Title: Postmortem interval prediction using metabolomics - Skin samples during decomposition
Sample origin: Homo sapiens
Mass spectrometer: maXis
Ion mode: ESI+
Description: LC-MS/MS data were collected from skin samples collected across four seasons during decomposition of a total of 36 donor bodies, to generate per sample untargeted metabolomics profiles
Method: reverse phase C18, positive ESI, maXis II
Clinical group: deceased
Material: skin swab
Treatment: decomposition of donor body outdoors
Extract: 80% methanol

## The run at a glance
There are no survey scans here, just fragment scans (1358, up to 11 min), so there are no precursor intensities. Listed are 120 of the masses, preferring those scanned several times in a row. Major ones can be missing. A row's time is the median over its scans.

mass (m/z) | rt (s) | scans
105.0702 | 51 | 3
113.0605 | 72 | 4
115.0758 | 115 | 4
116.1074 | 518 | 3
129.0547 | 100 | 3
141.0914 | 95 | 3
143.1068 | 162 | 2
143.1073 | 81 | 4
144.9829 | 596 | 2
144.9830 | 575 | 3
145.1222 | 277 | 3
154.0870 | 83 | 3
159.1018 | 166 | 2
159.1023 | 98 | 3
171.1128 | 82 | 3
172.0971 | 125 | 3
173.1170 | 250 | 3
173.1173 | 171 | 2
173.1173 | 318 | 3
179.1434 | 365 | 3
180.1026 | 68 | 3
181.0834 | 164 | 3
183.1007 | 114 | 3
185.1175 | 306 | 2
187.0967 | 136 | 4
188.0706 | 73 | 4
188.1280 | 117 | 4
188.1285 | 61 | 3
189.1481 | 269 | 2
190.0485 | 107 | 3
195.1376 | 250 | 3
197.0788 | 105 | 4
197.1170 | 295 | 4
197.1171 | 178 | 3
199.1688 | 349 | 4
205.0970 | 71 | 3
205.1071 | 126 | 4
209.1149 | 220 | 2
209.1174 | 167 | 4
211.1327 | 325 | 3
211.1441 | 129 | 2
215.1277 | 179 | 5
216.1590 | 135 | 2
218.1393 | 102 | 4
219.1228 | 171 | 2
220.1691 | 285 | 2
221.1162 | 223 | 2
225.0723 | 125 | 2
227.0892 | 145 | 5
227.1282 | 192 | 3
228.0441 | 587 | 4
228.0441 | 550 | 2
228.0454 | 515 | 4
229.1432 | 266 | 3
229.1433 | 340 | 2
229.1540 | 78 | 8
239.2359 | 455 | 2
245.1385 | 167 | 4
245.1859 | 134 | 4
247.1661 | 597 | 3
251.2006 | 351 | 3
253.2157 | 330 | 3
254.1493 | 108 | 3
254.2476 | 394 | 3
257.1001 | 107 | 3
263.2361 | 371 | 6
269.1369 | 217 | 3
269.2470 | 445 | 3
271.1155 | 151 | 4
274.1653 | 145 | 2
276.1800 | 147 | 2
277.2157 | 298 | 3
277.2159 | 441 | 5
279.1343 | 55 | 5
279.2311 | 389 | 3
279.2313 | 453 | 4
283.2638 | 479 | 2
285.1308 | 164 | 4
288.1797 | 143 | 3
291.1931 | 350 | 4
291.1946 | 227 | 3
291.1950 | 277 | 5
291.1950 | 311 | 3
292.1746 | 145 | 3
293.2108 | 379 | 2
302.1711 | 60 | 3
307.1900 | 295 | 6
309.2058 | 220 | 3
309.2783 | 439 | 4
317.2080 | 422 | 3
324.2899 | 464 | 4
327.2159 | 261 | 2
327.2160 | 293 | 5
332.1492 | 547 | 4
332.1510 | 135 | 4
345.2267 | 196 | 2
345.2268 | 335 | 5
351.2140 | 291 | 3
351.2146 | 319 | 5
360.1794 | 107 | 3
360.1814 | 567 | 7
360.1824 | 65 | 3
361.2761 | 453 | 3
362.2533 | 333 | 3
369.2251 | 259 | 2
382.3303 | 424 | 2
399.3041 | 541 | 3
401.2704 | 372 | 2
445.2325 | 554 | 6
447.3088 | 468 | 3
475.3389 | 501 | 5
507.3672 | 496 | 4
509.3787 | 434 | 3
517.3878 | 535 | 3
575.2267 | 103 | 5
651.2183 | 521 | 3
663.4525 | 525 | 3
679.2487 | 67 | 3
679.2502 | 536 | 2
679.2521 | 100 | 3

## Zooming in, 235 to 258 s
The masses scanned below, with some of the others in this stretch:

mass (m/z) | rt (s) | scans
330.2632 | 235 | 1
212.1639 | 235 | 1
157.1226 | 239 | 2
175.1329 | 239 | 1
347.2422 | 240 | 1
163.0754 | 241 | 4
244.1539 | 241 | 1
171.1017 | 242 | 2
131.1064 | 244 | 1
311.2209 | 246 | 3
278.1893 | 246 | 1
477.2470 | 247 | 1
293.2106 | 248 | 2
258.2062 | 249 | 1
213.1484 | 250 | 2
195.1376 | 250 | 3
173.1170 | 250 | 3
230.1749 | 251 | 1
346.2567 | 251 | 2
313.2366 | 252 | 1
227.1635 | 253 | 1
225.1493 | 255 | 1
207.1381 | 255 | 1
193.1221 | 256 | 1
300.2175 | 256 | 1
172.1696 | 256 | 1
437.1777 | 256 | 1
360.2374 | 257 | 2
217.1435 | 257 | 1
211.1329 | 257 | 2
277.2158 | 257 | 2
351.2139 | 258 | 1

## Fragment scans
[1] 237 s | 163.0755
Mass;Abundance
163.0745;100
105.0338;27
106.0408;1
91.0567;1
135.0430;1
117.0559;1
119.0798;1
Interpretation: The ion is C10H11O2+.
Assigned peaks:
- m/z 105.0338 C7H5O+
- m/z 135.0430 C8H7O2+
- m/z 163.0745 C10H11O2+ (precursor)
Chance of each structure:
- Allyl benzoate, C=CCOC(=O)c1ccccc1 as [M+H]+: 38%
- Benzoylacetone, CC(=O)CC(=O)c1ccccc1 as [M+H]+: 11%
- 3-hydroxypropyl benzoate, O=C(OCCCO)c1ccccc1 as [M+H-H2O]+: 6%
- not listed: 45%

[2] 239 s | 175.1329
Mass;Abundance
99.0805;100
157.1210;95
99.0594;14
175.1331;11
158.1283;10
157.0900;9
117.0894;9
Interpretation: C9H19O3+; most likely C9H18O3 as [M+H]+. No structure assigned.
Assigned peaks:
- m/z 99.0805 C6H11O+
- m/z 117.0894 C6H13O2+
- m/z 157.1210 C9H17O2+
- m/z 175.1331 C9H19O3+ (precursor)
Chance of each structure for C9H18O3 [M+H]+:
- 2-hydroxypropyl hexanoate, CCCCCC(=O)OCC(C)O: 10%
- not listed: 90%

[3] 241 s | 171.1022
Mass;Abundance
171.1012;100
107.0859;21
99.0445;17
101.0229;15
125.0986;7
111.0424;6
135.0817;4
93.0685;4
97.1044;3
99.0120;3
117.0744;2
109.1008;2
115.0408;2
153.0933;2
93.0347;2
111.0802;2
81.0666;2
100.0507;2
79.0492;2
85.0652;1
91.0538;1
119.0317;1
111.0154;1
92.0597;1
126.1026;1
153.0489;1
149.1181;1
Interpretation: The ion is C9H15O3+.
Assigned peaks:
- m/z 85.0652 C5H9O+
- m/z 91.0538 C7H7+
- m/z 93.0347 C6H5O+
- m/z 93.0685 C7H9+
- m/z 99.0445 C5H7O2+
- m/z 101.0229 C4H5O3+
- m/z 107.0859 C8H11+
- m/z 109.1008 C8H13+
- m/z 111.0424 C6H7O2+
- m/z 111.0802 C7H11O+
- m/z 115.0408 C5H7O3+
- m/z 135.0817 C9H11O+
- m/z 171.1012 C9H15O3+ (precursor)

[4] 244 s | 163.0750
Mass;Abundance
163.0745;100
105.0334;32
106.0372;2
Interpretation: The ion is C10H11O2+.
Assigned peaks:
- m/z 105.0334 C7H5O+
- m/z 163.0745 C10H11O2+ (precursor)
Chance of each structure:
- Allyl benzoate, C=CCOC(=O)c1ccccc1 as [M+H]+: 38%
- Benzoylacetone, CC(=O)CC(=O)c1ccccc1 as [M+H]+: 11%
- 3-hydroxypropyl benzoate, O=C(OCCCO)c1ccccc1 as [M+H-H2O]+: 6%
- not listed: 45%

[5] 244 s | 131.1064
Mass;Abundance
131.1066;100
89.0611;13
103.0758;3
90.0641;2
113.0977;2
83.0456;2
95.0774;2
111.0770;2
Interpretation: C7H15O2+; most likely C7H14O2 as [M+H]+. No structure assigned.
Assigned peaks:
- m/z 103.0758 C5H11O2+
- m/z 113.0977 C7H13O+
- m/z 131.1066 C7H15O2+ (precursor)
Chance of each structure for C7H14O2 [M+H]+:
- Heptanoate, CCCCCCC(=O)O: 19%
- 2-methylhexanoic acid, CCCCC(C)C(=O)O: 14%
- Methyl hexanoate, CCCCCC(=O)OC: 10%
- CCCC(C)CC(=O)O: 9%
- 5-methylhexanoic acid, CC(C)CCCC(=O)O: 4%
- not listed: 44%

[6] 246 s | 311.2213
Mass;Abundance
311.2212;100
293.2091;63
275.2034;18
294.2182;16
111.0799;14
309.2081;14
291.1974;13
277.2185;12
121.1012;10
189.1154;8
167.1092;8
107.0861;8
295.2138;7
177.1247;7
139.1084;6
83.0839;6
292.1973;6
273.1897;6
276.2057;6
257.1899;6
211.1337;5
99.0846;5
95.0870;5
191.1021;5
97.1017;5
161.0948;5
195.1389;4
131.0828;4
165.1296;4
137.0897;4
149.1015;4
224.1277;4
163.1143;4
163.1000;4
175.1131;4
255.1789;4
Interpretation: Best ion formula, uncertain: C18H31O4+.
Assigned peaks:
- m/z 83.0839 C6H11+
- m/z 95.0870 C7H11+
- m/z 97.1017 C7H13+
- m/z 107.0861 C8H11+
- m/z 111.0799 C7H11O+
- m/z 121.1012 C9H13+
- m/z 161.0948 C11H13O+
- m/z 195.1389 C12H19O2+
- m/z 211.1337 C12H19O3+
- m/z 257.1899 C18H25O+
- m/z 275.2034 C18H27O2+
- m/z 293.2091 C18H29O3+
- m/z 311.2212 C18H31O4+ (precursor)

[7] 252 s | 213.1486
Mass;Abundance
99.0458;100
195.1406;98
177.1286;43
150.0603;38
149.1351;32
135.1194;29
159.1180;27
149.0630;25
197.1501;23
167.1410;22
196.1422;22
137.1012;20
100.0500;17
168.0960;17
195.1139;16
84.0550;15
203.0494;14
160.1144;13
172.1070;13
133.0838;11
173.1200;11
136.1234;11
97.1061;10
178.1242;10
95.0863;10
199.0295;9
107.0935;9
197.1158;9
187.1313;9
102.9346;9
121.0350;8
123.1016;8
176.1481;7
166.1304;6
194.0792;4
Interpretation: Losses from the precursor: 2 H2O to 177.1286, 3 H2O to 159.1180. Low-mass fragments fit 99.0458 C5H7O2+, 95.0863 C7H11+. Formula: undetermined. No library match.

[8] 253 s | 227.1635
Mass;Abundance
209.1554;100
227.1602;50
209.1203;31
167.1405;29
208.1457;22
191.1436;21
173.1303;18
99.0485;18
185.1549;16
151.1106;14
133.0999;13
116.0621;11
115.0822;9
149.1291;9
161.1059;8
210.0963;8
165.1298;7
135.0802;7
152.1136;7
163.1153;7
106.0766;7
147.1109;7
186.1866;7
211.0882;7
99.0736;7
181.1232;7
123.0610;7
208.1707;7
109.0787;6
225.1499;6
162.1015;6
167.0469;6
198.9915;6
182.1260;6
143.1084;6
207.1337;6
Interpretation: Best ion formula, uncertain: C13H23O3+.
Assigned peaks:
- m/z 133.0999 C10H13+
- m/z 143.1084 C8H15O2+
- m/z 151.1106 C10H15O+
- m/z 181.1232 C11H17O2+
- m/z 185.1549 C11H21O2+
- m/z 191.1436 C13H19O+
- m/z 209.1554 C13H21O2+

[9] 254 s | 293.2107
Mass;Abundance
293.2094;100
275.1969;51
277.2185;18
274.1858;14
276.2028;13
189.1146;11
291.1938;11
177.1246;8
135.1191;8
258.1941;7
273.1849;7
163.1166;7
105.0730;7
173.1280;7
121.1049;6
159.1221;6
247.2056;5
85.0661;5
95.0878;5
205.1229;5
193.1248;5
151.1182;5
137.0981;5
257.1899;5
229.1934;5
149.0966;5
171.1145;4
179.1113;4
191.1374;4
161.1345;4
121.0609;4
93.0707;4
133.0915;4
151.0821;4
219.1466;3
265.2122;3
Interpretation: The ion is C18H29O3+.

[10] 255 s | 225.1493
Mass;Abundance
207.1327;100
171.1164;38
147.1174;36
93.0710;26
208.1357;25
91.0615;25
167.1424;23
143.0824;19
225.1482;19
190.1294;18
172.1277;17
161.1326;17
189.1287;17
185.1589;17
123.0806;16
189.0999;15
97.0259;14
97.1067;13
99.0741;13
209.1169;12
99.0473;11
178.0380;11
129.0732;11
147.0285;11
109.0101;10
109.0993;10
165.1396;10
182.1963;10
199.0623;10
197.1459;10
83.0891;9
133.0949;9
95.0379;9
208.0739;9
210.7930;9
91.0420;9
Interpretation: Best ion formula, uncertain: C13H21O3+. A better scan would help confirm this. Much of the strong signal is not assigned to this ion.

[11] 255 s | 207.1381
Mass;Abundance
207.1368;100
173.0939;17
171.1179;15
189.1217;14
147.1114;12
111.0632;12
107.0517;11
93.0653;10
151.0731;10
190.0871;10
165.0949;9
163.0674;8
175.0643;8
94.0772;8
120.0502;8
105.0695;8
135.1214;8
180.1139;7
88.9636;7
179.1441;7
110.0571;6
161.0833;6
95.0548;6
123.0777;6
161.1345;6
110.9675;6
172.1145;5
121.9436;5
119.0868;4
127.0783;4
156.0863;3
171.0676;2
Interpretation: The ion is C13H19O2+.

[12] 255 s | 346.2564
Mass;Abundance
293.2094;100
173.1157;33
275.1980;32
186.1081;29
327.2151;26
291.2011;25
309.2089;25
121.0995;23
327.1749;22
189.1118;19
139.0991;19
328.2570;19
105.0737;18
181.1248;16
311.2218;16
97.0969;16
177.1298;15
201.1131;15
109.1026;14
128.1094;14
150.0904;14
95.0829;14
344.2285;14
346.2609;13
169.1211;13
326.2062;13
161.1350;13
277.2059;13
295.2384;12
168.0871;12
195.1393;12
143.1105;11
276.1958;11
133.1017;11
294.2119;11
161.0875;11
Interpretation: Best ion formula, uncertain: C18H36NO5+. A better scan would help confirm this.
Assigned peaks:
- m/z 109.1026 C8H13+
- m/z 121.0995 C9H13+
- m/z 133.1017 C10H13+
- m/z 150.0904 C9H12NO+
- m/z 168.0871 C5H14NO5+
- m/z 169.1211 C10H17O2+
- m/z 173.1157 C9H17O3+
- m/z 189.1118 C9H17O4+
- m/z 201.1131 C10H17O4+
- m/z 275.1980 C18H27O2+
- m/z 276.1958 C17H26NO2+
- m/z 293.2094 C18H29O3+
- m/z 311.2218 C18H31O4+
- m/z 346.2609 C18H36NO5+ (precursor)

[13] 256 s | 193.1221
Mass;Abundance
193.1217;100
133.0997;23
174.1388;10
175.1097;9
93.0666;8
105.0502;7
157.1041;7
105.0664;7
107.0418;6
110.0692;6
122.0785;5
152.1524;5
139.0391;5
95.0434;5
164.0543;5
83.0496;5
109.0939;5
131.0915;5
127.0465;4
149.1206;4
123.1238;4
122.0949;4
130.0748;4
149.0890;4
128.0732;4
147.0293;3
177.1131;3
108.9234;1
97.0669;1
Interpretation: Best ion formula, uncertain: C12H17O2+.

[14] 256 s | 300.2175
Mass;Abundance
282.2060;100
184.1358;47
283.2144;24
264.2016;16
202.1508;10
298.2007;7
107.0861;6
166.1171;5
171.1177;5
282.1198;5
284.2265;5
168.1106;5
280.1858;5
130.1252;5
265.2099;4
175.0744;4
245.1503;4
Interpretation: C16H30NO4+; most likely C16H29NO4 as [M+H]+. No structure assigned.
Assigned peaks:
- m/z 107.0861 C8H11+
- m/z 171.1177 C13H15+
- m/z 282.2060 C16H28NO3+

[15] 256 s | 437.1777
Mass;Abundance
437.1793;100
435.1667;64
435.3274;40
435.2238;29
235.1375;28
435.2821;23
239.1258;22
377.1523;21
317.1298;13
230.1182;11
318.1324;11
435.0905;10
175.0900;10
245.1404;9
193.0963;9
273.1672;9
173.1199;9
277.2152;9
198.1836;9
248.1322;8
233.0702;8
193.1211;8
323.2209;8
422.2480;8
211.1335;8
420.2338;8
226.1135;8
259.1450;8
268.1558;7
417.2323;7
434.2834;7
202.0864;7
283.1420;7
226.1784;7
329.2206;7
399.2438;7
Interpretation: Best ion formula, uncertain: C20H30NaO9+. A better scan would help confirm this.

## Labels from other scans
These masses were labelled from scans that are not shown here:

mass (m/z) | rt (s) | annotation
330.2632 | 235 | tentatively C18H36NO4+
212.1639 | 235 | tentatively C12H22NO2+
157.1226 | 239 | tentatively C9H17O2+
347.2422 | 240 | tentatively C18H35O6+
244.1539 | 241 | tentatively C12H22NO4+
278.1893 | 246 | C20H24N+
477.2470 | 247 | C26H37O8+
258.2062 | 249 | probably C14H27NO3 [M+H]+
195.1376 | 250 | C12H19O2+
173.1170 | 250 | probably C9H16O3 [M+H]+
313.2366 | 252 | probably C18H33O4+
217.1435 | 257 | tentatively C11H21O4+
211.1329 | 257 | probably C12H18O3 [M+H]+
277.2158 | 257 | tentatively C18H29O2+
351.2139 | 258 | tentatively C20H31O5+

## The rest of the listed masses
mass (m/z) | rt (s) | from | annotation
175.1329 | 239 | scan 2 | probably C9H18O3 [M+H]+
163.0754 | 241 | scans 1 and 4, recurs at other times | C10H11O2+ (perhaps background, or a peak's tail)
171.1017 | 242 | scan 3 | C9H15O3+
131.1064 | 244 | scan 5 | probably C7H14O2 [M+H]+
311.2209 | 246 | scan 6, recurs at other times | tentatively C18H31O4+ (perhaps background, or a peak's tail)
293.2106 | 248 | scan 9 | probably C18H29O3+
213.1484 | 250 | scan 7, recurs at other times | unlabelled (perhaps background, or a peak's tail)
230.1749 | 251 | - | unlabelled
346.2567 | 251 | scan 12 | tentatively C18H36NO5+
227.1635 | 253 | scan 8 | tentatively C13H23O3+
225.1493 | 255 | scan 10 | tentatively C13H21O3+ (the spectrum may be mixed)
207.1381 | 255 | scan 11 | probably C13H19O2+
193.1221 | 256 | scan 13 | tentatively C12H17O2+
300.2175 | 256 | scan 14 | probably C16H29NO4 [M+H]+
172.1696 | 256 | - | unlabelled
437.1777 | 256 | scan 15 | tentatively C20H30NaO9+
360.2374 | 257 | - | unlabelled